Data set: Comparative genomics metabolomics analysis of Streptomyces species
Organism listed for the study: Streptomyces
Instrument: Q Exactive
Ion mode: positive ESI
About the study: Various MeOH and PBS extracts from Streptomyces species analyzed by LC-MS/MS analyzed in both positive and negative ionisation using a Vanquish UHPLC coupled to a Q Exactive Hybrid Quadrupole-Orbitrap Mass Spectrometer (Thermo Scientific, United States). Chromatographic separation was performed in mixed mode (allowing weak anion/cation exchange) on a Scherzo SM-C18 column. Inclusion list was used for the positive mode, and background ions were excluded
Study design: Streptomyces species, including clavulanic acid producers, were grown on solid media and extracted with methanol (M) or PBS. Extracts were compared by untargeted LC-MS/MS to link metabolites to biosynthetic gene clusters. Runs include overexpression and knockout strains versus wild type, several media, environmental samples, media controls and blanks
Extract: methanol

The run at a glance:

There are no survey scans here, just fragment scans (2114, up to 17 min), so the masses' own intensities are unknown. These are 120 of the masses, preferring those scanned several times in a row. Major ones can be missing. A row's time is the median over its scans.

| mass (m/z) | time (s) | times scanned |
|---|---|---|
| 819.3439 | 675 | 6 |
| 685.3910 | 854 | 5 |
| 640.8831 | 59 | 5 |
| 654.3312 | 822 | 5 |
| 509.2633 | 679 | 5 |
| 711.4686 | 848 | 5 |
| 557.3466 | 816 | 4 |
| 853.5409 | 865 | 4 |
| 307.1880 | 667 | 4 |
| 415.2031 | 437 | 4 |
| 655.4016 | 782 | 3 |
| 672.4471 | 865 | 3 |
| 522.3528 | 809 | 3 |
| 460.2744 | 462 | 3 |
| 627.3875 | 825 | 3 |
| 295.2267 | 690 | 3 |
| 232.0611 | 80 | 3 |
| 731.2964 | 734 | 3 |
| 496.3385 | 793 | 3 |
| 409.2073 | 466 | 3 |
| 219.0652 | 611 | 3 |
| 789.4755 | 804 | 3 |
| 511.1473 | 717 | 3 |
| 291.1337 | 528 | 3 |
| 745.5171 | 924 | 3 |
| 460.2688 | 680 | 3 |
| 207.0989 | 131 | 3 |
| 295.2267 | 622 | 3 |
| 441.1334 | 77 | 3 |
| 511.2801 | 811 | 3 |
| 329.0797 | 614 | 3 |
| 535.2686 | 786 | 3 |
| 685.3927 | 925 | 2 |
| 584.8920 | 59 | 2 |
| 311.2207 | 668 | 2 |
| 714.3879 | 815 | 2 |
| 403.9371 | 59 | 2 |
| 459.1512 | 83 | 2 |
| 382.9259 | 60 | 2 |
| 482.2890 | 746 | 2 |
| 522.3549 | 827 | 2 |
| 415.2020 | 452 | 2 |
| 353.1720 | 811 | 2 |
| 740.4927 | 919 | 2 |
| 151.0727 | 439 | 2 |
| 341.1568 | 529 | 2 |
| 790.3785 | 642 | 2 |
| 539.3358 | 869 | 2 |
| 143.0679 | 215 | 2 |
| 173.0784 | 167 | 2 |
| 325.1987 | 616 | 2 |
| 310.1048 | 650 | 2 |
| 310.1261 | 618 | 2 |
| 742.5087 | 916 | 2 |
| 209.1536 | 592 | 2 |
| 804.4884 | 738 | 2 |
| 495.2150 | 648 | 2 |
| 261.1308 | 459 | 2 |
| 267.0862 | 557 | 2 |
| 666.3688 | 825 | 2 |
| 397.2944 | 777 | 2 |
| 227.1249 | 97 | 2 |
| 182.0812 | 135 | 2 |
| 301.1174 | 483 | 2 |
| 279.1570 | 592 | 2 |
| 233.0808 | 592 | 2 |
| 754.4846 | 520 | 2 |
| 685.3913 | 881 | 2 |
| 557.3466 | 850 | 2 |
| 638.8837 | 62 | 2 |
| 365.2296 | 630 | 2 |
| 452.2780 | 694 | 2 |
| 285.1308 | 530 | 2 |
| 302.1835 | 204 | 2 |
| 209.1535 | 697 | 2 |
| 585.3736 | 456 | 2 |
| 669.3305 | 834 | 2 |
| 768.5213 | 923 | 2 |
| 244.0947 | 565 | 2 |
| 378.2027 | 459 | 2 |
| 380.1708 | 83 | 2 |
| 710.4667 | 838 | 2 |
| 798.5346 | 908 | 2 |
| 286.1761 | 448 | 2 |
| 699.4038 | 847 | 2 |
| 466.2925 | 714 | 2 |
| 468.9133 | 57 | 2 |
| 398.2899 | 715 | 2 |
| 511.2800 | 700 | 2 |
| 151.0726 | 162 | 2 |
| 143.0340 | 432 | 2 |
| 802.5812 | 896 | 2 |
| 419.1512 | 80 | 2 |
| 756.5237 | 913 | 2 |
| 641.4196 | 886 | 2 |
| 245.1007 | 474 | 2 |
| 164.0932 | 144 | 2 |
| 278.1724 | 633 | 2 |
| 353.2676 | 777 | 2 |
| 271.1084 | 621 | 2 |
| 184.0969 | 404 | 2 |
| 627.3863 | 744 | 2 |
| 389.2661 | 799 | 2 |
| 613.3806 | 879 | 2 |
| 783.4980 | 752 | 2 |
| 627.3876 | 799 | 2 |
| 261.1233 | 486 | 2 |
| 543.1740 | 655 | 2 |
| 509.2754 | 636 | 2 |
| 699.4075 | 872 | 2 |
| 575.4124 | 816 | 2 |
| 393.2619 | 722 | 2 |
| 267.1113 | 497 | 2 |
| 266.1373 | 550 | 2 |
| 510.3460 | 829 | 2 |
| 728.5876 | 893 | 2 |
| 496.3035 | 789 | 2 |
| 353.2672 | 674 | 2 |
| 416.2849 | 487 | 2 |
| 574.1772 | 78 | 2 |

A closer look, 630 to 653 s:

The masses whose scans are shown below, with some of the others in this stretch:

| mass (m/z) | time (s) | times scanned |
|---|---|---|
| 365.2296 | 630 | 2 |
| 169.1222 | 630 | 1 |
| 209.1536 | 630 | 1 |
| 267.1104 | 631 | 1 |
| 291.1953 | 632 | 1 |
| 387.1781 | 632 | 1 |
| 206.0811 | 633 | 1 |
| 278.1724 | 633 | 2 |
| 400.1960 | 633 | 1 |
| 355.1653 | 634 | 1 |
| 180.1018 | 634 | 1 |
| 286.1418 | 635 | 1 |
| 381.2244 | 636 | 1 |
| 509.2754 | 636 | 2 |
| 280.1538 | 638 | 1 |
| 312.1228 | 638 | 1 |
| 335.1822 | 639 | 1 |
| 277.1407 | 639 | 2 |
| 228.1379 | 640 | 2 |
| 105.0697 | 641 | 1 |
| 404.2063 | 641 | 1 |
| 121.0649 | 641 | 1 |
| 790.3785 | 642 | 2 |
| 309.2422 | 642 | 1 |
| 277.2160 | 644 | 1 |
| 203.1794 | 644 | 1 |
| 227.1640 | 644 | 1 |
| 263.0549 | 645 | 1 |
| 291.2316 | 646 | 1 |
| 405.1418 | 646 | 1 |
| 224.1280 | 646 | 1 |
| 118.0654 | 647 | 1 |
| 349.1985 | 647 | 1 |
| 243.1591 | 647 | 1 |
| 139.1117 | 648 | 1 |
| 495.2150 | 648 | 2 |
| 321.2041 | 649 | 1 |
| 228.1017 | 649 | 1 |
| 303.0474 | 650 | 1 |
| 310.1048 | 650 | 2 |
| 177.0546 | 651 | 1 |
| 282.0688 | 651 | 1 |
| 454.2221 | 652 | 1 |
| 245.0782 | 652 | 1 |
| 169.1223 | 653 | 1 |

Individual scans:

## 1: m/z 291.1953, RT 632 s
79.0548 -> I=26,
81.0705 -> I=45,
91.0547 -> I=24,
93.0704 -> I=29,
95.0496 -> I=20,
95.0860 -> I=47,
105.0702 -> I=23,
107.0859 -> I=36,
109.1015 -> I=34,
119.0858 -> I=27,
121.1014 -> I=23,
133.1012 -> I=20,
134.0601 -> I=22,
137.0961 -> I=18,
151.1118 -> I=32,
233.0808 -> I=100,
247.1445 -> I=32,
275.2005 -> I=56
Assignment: C18H27O3+; most likely C18H26O3 as [M+H]+. No structure assigned. A better scan would help confirm this.
Assigned peaks: 79.0548: C6H7+; 81.0705: C6H9+; 91.0547: C7H7+; 93.0704: C7H9+; 95.0496: C6H7O+; 95.0860: C7H11+; 105.0702: C8H9+; 107.0859: C8H11+; 109.1015: C8H13+; 119.0858: C9H11+; 121.1014: C9H13+; 133.1012: C10H13+; 137.0961: C9H13O+; 151.1118: C10H15O+

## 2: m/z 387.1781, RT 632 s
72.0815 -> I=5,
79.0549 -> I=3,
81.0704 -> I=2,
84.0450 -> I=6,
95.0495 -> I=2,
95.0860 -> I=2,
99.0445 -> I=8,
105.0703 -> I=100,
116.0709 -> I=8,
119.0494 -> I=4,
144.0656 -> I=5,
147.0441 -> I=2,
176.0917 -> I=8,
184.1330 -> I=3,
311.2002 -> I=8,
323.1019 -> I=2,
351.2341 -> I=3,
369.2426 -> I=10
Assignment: Low-mass fragments fit 144.0656 C6H10NO3+, 116.0709 C5H10NO2+, 105.0703 C8H9+, 99.0445 C5H7O2+, 84.0450 C4H6NO+. Formula: undetermined. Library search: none.

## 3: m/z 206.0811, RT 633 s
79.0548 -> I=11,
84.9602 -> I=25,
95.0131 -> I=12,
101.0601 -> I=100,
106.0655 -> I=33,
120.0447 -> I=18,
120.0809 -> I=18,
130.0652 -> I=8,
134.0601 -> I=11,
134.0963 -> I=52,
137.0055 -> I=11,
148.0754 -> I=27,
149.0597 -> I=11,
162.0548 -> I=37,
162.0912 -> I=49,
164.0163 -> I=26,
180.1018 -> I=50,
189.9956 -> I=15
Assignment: Tentative composition C11H12NO3+.
Assigned peaks: 79.0548: C6H7+; 95.0131: C5H3O2+; 101.0601: C5H9O2+; 106.0655: C7H8N+; 120.0447: C7H6NO+ (loss of C4H6O2); 120.0809: C8H10N+ (loss of C3H2O3); 130.0652: C9H8N+ (loss of C2H4O3); 134.0601: C8H8NO+ (loss of C3H4O2); 134.0963: C9H12N+ (loss of C2O3); 148.0754: C9H10NO+ (loss of C2H2O2); 149.0597: C9H9O2+ (loss of C2H3NO); 162.0548: C9H8NO2+ (loss of C2H4O); 162.0912: C10H12NO+ (loss of CO2)

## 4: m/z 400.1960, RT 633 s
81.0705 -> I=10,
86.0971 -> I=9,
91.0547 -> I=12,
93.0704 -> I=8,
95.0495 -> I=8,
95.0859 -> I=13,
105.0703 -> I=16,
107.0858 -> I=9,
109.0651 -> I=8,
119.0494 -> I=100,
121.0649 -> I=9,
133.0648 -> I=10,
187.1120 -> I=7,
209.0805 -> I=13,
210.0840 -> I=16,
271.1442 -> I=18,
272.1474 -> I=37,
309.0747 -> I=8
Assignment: Low-mass fragments fit 121.0649 C8H9O+, 109.0651 C7H9O+, 107.0858 C8H11+, 105.0703 C8H9+, 95.0859 C7H11+, 95.0495 C6H7O+, 93.0704 C7H9+, 91.0547 C7H7+, 86.0971 C5H12N+, 81.0705 C6H9+. Formula: undetermined. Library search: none.

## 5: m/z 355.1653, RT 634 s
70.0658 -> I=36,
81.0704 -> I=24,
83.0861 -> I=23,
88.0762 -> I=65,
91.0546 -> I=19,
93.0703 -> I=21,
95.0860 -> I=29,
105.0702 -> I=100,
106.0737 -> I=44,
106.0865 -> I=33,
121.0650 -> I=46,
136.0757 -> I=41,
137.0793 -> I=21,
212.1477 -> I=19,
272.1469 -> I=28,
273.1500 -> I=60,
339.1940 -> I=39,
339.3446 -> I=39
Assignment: Tentative composition C20H23N2O4+. Another ion of the same compound would help confirm this.
Assigned peaks: 70.0658: C4H8N+; 81.0704: C6H9+; 83.0861: C6H11+; 88.0762: C4H10NO+; 91.0546: C7H7+; 93.0703: C7H9+; 95.0860: C7H11+; 105.0702: C8H9+; 106.0865: C4H12NO2+; 121.0650: C8H9O+; 136.0757: C8H10NO+; 273.1500: C17H21O3+ (loss of C3H2N2O)

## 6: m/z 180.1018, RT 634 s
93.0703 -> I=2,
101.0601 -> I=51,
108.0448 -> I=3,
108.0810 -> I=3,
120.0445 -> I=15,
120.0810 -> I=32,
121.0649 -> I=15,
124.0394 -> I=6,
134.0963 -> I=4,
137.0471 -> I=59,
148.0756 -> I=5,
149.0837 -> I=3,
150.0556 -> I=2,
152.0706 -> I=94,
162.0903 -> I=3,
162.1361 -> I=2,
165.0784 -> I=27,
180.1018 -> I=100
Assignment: Ion formula C10H14NO2+; adduct and structure open. Likely class: Benzene and substituted derivatives.
Assigned peaks: 101.0601: C5H9O2+ (loss of C5H5N); 120.0445: C7H6NO+ (loss of C3H8O); 120.0810: C8H10N+ (loss of C2H4O2); 121.0649: C8H9O+ (loss of C2H5NO); 124.0394: C6H6NO2+ (loss of C4H8); 137.0471: C7H7NO2+•; 148.0756: C9H10NO+ (loss of CH4O); 152.0706: C8H10NO2+ (loss of C2H4); 165.0784: C9H11NO2+•; 180.1018: C10H14NO2+ (precursor)

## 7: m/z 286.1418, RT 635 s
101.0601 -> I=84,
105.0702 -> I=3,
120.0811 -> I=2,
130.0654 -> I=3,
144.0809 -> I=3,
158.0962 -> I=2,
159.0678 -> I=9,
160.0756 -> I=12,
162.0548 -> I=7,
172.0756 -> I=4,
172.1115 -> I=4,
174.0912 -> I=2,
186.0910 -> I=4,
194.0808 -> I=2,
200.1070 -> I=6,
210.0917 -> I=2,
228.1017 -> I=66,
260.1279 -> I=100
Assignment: Tentative composition C15H21NNaO3+. Another ion of the same compound would help confirm this.

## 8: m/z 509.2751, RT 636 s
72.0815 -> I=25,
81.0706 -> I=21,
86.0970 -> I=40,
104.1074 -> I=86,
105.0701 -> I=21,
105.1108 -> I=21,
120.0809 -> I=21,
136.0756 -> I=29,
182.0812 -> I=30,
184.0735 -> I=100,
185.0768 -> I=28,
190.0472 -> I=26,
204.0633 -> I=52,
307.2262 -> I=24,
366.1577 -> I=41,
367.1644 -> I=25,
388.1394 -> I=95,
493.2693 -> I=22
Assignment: Low-mass fragments fit 136.0756 C8H10NO+, 120.0809 C8H10N+, 105.0701 C8H9+, 104.1074 C5H14NO+, 86.0970 C5H12N+, 81.0706 C6H9+, 72.0815 C4H10N+. Formula: undetermined. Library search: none.

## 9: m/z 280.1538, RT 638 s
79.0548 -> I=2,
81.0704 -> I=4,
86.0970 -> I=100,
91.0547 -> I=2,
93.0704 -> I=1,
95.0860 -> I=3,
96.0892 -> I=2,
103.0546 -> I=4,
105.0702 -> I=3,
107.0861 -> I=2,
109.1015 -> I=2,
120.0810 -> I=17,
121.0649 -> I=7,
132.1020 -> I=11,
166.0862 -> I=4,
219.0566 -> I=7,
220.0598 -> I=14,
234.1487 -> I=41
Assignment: Ion formula C15H22NO4+; adduct and structure open. Likely class: Carboxylic acids and derivatives.
Assigned peaks: 86.0970: C5H12N+; 120.0810: C8H10N+; 121.0649: C8H9O+; 132.1020: C6H14NO2+; 166.0862: C9H12NO2+; 234.1487: C14H20NO2+ (loss of CH2O2)

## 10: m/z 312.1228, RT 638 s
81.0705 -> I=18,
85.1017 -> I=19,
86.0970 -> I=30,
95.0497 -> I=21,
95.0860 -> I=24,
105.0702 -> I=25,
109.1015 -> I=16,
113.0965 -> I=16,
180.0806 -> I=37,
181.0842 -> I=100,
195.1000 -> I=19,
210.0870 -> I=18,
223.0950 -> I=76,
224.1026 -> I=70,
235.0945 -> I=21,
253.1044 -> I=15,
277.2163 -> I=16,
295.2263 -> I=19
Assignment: Tentative composition C18H18NO4+.

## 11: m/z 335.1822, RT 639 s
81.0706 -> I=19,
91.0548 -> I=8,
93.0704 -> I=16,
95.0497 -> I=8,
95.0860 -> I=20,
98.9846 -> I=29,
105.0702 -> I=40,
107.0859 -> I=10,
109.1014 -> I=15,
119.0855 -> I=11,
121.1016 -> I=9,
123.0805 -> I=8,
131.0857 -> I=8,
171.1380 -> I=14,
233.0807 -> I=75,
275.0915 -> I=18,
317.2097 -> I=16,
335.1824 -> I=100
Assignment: Tentative composition C17H28NaO5+. Another ion of the same compound would help confirm this.
Assigned peaks: 81.0706: C6H9+; 91.0548: C7H7+; 93.0704: C7H9+; 95.0497: C6H7O+; 95.0860: C7H11+; 105.0702: C8H9+; 107.0859: C8H11+; 109.1014: C8H13+; 119.0855: C9H11+; 121.1016: C9H13+; 123.0805: C8H11O+; 131.0857: C10H11+; 171.1380: C10H19O2+; 335.1824: C17H28NaO5+ (precursor)

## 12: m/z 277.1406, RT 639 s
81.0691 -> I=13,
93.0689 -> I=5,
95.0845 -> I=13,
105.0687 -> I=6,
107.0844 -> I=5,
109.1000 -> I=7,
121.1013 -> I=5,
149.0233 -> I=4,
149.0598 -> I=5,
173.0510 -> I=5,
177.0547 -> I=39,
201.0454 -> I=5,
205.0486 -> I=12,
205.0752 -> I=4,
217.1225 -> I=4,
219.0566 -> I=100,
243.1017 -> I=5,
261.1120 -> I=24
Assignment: Tentative composition C14H22NaO4+. Another ion of the same compound would help confirm this. Some main peaks are unassigned, so the spectrum may be mixed.

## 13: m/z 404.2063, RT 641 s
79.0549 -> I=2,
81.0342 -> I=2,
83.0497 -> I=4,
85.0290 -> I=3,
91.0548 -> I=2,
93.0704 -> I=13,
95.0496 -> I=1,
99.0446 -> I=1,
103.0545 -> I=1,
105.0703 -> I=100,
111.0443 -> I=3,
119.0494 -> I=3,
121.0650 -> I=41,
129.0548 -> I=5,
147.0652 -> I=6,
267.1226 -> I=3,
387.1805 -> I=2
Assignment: C22H30NO6+; most likely C22H26O6 as [M+NH4]+. No structure assigned.
Possible structures for C22H26O6 [M+NH4]+ (probability): Cc1ccc(C2OC3COC(c4ccc(C)cc4)OC3C(C(O)CO)O2)cc1 (47%); Cc1ccc(C2OCC(C(O)C(O)C3COC(c4ccc(C)cc4)O3)O2)cc1 (9%); Cc1ccccc1C1OC2COC(c3ccccc3C)OC2C(C(O)CO)O1 (4%); Cc1ccc(C2OCC(C3OC(c4ccc(C)cc4)OC3C(O)CO)O2)cc1 (3%); something else (37%)
Assigned peaks: 93.0704: C7H9+; 105.0703: C8H9+; 121.0650: C8H9O+; 129.0548: C6H9O3+; 147.0652: C6H11O4+

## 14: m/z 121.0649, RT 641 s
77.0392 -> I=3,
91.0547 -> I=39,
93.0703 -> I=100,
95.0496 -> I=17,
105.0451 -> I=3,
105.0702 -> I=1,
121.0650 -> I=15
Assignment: Ion formula C8H9O+; adduct and structure open. Likely class: Benzene and substituted derivatives.
Assigned peaks: 91.0547: C7H7+ (loss of CH2O); 93.0703: C7H9+ (loss of CO); 95.0496: C6H7O+ (loss of C2H2); 121.0650: C8H9O+ (precursor)

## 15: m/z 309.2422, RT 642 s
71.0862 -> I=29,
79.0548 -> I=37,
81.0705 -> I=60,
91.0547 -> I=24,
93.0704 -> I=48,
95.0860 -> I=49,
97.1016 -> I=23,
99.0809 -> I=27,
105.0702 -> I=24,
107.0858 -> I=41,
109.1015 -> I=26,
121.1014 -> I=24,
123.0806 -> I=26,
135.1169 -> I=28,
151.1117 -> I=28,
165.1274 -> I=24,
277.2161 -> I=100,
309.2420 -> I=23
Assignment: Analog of FA 18:3;O; mass difference +14.0157, +CH2. So [M+H]+ of C19H32O3. Most simply one more CH2 (methylated form or homolog), position undetermined. The link is tentative.
Assigned peaks: 71.0862: C5H11+; 79.0548: C6H7+; 81.0705: C6H9+; 91.0547: C7H7+; 93.0704: C7H9+; 95.0860: C7H11+; 97.1016: C7H13+; 99.0809: C6H11O+; 105.0702: C8H9+; 107.0858: C8H11+; 109.1015: C8H13+; 121.1014: C9H13+; 123.0806: C8H11O+; 135.1169: C10H15+; 151.1117: C10H15O+; 165.1274: C11H17O+; 277.2161: C18H29O2+ (loss of CH4O); 309.2420: C19H33O3+ (precursor)

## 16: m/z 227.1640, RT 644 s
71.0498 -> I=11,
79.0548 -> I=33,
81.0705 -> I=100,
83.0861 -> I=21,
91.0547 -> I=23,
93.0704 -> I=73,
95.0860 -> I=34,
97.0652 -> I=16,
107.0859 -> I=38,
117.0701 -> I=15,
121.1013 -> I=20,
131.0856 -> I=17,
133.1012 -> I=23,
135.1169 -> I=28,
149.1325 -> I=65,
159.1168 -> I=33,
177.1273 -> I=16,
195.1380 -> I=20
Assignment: Ion formula C13H23O3+; adduct and structure open.
Assigned peaks: 71.0498: C4H7O+; 79.0548: C6H7+; 81.0705: C6H9+; 83.0861: C6H11+; 91.0547: C7H7+; 93.0704: C7H9+; 95.0860: C7H11+; 97.0652: C6H9O+; 107.0859: C8H11+; 117.0701: C9H9+; 121.1013: C9H13+; 131.0856: C10H11+; 133.1012: C10H13+; 135.1169: C10H15+ (loss of C3H8O3); 149.1325: C11H17+ (loss of C2H6O3); 159.1168: C12H15+; 177.1273: C12H17O+; 195.1380: C12H19O2+ (loss of CH4O)

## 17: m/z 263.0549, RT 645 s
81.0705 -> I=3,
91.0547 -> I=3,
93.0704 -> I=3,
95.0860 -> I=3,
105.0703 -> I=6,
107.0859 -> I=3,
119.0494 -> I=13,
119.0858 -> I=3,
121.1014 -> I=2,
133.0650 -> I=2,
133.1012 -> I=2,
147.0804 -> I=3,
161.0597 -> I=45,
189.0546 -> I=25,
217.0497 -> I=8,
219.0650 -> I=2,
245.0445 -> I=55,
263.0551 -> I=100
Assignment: C13H11O6+; most likely C13H10O6 as [M+H]+. No structure assigned.
Assigned peaks: 91.0547: C7H7+; 119.0494: C8H7O+; 133.0650: C9H9O+; 147.0804: C10H11O+; 161.0597: C10H9O2+; 189.0546: C11H9O3+ (loss of C2H2O3); 217.0497: C12H9O4+ (loss of CH2O2); 245.0445: C13H9O5+ (loss of H2O); 263.0551: C13H11O6+ (precursor)

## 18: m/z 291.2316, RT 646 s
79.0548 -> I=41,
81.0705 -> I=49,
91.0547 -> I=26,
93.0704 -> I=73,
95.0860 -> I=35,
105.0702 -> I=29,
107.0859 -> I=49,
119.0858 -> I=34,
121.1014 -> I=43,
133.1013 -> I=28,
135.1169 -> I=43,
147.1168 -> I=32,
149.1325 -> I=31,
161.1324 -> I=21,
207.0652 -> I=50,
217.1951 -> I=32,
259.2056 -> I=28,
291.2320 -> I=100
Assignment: Ion formula C19H31O2+; adduct and structure open. Likely class: Fatty Acyls.
Assigned peaks: 79.0548: C6H7+; 81.0705: C6H9+; 91.0547: C7H7+; 93.0704: C7H9+; 95.0860: C7H11+; 105.0702: C8H9+; 107.0859: C8H11+; 119.0858: C9H11+; 121.1014: C9H13+; 133.1013: C10H13+; 135.1169: C10H15+; 147.1168: C11H15+; 149.1325: C11H17+; 161.1324: C12H17+; 217.1951: C16H25+ (loss of C3H6O2); 259.2056: C18H27O+ (loss of CH4O); 291.2320: C19H31O2+ (precursor)

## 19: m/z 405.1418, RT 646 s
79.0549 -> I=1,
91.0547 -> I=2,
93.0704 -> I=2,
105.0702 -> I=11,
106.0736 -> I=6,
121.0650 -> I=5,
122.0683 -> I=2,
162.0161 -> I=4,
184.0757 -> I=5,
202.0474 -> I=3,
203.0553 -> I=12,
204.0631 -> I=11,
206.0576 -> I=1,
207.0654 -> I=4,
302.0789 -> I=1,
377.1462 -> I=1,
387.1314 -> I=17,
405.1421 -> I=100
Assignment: Mass differences fit H2O to 387.1314. Tentative formulas, best first: C21H22N2NaO5+, score 0.77. Top candidate: [M+Na]+ of C21H22N2O5. Under C21H22N2NaO5+: fragment formulas: 387.1314 C21H20N2NaO4+, 302.0789 C17H13NNaO3+, 207.0654 C11H11O4+, 206.0576 C12H9NNaO+, 204.0631 C9H11NNaO3+, 202.0474 C9H9NNaO3+, 184.0757 C12H10NO+, 162.0161 C6H5NNaO3+, 121.0650 C8H9O+, 105.0702 C8H9+, 93.0704 C7H9+, 91.0547 C7H7+, 79.0549 C6H7+. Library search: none.

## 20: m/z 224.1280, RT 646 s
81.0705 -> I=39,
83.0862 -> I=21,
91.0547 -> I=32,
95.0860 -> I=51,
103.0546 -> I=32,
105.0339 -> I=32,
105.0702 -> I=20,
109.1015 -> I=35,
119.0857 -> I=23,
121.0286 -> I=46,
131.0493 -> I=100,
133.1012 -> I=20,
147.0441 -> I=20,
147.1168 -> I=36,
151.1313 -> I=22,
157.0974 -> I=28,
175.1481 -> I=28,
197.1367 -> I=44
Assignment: C12H18NO3+; most likely C12H14O3 as [M+NH4]+. No structure assigned.
Assigned peaks: 81.0705: C6H9+; 83.0862: C6H11+; 91.0547: C7H7+; 95.0860: C7H11+; 103.0546: C8H7+; 105.0339: C7H5O+; 105.0702: C8H9+; 109.1015: C8H13+; 119.0857: C9H11+; 121.0286: C7H5O2+; 131.0493: C9H7O+; 133.1012: C10H13+ (loss of C2H5NO3); 147.0441: C9H7O2+; 147.1168: C11H15+ (loss of CH3NO3)

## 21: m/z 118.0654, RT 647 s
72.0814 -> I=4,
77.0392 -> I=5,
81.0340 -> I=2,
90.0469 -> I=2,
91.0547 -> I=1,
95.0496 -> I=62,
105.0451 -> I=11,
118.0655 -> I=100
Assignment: Tentative composition C8H8N+.

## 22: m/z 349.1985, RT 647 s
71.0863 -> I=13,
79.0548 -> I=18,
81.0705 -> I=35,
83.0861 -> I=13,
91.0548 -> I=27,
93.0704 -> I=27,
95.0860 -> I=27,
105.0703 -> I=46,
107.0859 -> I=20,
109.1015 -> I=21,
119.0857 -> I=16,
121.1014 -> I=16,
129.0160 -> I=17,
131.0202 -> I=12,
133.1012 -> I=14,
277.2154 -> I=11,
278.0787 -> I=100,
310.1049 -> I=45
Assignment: C18H30NaO5+; most likely C18H30O5 as [M+Na]+. No structure assigned. Likely class: Prenol lipids. A better scan would help confirm this.
Assigned peaks: 71.0863: C5H11+; 79.0548: C6H7+; 81.0705: C6H9+; 83.0861: C6H11+; 91.0548: C7H7+; 93.0704: C7H9+; 95.0860: C7H11+; 105.0703: C8H9+; 107.0859: C8H11+; 109.1015: C8H13+; 119.0857: C9H11+; 121.1014: C9H13+; 129.0160: C3H6NaO4+; 133.1012: C10H13+; 277.2154: C16H30NaO2+ (loss of C2O3)

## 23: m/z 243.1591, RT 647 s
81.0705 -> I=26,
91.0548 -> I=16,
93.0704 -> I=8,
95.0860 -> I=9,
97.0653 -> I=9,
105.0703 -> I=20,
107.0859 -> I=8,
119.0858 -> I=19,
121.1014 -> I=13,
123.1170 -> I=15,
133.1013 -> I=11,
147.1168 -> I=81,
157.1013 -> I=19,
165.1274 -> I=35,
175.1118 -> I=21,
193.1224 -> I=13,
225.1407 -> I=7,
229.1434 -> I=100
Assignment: Tentatively the lipid FA 12:2;O2 methyl ester (C13H22O4, [M+H]+).
Assigned peaks: 81.0705: C6H9+; 91.0548: C7H7+; 93.0704: C7H9+; 95.0860: C7H11+; 97.0653: C6H9O+; 105.0703: C8H9+; 107.0859: C8H11+; 119.0858: C9H11+; 121.1014: C9H13+; 123.1170: C9H15+; 133.1013: C10H13+; 147.1168: C11H15+; 157.1013: C12H13+; 165.1274: C11H17O+ (loss of C2H6O3); 175.1118: C12H15O+; 193.1224: C12H17O2+; 229.1434: C12H21O4+ (loss of CH2)

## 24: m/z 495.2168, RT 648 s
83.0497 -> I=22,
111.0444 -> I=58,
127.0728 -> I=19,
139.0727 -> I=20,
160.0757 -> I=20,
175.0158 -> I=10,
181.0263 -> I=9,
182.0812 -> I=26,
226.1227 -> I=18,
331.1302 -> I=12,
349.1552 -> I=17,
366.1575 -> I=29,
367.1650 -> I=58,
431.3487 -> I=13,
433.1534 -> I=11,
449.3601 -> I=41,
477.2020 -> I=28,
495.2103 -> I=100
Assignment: Low-mass fragments fit 111.0444 C6H7O2+, 83.0497 C5H7O+. Formula: undetermined. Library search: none.

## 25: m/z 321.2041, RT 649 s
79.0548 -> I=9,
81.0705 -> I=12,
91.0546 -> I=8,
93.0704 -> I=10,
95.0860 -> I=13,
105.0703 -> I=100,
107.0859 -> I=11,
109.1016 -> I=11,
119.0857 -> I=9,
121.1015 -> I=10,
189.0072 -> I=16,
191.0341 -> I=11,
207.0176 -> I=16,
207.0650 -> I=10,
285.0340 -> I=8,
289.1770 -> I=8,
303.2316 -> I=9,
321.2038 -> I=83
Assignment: Low-mass fragments fit 121.1015 C9H13+, 119.0857 C9H11+, 109.1016 C8H13+, 107.0859 C8H11+, 105.0703 C8H9+, 95.0860 C7H11+, 93.0704 C7H9+, 91.0546 C7H7+, 81.0705 C6H9+, 79.0548 C6H7+. Formula: undetermined. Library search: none.

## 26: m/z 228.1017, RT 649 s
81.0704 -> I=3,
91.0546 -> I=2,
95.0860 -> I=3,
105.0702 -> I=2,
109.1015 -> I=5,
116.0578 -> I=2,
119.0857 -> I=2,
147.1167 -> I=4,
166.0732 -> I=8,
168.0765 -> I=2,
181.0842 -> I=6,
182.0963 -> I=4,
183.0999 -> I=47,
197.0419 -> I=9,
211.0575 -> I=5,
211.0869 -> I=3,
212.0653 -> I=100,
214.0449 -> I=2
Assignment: Ion formula C14H14NO2+; adduct and structure open. A better scan would help confirm this. Some main peaks are unassigned, so the spectrum may be mixed.

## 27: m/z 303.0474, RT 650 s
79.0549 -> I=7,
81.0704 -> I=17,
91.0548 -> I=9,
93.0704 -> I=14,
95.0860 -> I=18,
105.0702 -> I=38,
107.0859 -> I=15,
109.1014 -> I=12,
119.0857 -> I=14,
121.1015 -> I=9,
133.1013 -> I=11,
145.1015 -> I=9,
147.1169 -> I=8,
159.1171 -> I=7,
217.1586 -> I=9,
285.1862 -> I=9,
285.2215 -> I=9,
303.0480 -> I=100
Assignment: Ion formula C13H12NaO7+; adduct and structure open. Another ion of the same compound would help confirm this.

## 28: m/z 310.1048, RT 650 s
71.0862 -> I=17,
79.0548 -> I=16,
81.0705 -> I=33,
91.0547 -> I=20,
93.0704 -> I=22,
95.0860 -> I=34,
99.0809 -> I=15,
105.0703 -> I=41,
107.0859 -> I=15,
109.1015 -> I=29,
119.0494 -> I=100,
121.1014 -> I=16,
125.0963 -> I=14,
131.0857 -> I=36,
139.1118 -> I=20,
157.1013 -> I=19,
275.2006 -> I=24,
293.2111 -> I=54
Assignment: Tentative composition C16H17NNaO4+. Another ion of the same compound would help confirm this.
Assigned peaks: 71.0862: C5H11+; 79.0548: C6H7+; 81.0705: C6H9+; 91.0547: C7H7+; 93.0704: C7H9+; 95.0860: C7H11+; 99.0809: C6H11O+; 105.0703: C8H9+; 107.0859: C8H11+; 109.1015: C8H13+; 119.0494: C8H7O+; 121.1014: C9H13+; 125.0963: C8H13O+; 131.0857: C10H11+; 157.1013: C12H13+

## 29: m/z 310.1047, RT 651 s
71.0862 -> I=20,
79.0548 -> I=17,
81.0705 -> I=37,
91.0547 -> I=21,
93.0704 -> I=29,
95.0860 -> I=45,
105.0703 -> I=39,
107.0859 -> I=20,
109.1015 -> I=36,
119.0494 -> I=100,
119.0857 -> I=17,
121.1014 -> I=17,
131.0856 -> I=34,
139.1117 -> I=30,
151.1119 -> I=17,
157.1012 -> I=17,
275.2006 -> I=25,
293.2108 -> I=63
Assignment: Tentative composition C16H17NNaO4+. Another ion of the same compound would help confirm this.
Assigned peaks: 71.0862: C5H11+; 79.0548: C6H7+; 81.0705: C6H9+; 91.0547: C7H7+; 93.0704: C7H9+; 95.0860: C7H11+; 105.0703: C8H9+; 107.0859: C8H11+; 109.1015: C8H13+; 119.0494: C8H7O+; 119.0857: C9H11+; 121.1014: C9H13+; 131.0856: C10H11+; 151.1119: C10H15O+; 157.1012: C12H13+

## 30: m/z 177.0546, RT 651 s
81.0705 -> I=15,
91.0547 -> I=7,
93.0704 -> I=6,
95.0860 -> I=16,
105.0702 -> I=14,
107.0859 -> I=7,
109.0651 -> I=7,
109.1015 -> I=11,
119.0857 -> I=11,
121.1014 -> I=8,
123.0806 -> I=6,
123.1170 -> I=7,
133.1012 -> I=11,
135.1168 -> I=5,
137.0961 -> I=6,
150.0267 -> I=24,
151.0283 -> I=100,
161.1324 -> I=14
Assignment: Tentative composition C10H9O3+. Some main peaks are unassigned, so the spectrum may be mixed.

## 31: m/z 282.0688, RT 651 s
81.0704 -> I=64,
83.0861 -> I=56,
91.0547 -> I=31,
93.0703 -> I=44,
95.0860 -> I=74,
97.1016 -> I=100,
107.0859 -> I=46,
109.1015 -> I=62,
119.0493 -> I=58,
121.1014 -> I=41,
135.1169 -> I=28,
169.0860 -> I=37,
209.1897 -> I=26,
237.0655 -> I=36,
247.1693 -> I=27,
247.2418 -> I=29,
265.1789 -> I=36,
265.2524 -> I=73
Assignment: Tentative composition C13H13O7+. The selected precursor is its M+1 isotope peak.

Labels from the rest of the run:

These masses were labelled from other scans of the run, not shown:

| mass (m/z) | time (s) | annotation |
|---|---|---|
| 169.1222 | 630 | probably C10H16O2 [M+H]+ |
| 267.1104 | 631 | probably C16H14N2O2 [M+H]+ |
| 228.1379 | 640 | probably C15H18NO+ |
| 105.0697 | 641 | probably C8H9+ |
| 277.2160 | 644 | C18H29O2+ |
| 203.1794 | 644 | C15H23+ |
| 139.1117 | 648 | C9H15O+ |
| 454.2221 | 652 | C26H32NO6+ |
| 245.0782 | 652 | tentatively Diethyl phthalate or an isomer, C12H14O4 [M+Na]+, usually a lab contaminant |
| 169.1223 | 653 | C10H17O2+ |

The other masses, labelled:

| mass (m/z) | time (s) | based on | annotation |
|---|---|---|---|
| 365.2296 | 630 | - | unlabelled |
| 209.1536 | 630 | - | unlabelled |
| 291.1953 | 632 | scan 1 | probably C18H26O3 [M+H]+ |
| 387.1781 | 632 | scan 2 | unlabelled |
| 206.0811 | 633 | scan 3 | tentatively C11H12NO3+ |
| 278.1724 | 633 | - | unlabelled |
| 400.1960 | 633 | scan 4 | unlabelled |
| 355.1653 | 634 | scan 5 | tentatively C20H23N2O4+ |
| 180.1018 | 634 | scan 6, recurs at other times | C10H14NO2+ (perhaps background, or a peak's tail) |
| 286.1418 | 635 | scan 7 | tentatively C15H21NNaO3+ |
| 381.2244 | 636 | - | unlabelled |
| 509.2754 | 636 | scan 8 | unlabelled |
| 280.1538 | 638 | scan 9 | C15H22NO4+ |
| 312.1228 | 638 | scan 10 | tentatively C18H18NO4+ |
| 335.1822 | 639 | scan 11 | tentatively C17H28NaO5+ |
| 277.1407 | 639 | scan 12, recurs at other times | tentatively C14H22NaO4+ (the spectrum may be mixed) (perhaps background, or a peak's tail) |
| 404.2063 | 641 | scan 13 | probably C22H26O6 [M+NH4]+ |
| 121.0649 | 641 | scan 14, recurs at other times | C8H9O+ (perhaps background, or a peak's tail) |
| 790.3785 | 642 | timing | probably [2M+NH4]+ of the molecule that gives 404.2063 (C22H26O6) |
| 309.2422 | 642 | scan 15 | probably C19H32O3 [M+H]+ |
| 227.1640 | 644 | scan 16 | C13H23O3+ |
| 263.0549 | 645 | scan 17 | probably C13H10O6 [M+H]+ |
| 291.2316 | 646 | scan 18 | C19H31O2+ |
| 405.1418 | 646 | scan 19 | unlabelled |
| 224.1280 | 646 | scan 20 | probably C12H14O3 [M+NH4]+ |
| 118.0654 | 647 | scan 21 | tentatively C8H8N+ |
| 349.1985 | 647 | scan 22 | probably C18H30O5 [M+Na]+ |
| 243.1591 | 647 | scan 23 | tentatively FA 12:2;O2 methyl ester, C13H22O4 [M+H]+ |
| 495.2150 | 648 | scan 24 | unlabelled |
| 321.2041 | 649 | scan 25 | unlabelled |
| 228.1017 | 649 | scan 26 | probably C14H14NO2+ (the spectrum may be mixed) |
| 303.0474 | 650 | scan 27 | probably C13H12NaO7+ |
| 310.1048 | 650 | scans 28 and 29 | tentatively C16H17NNaO4+ |
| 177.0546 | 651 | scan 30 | tentatively C10H9O3+ (the spectrum may be mixed) |
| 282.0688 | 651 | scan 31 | perhaps an isotope peak of C13H13O7+ |

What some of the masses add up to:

- At 641 s, 2 masses probably come from one molecule, C22H26O6: 404.2063 [M+NH4]+ and 790.3785 [2M+NH4]+.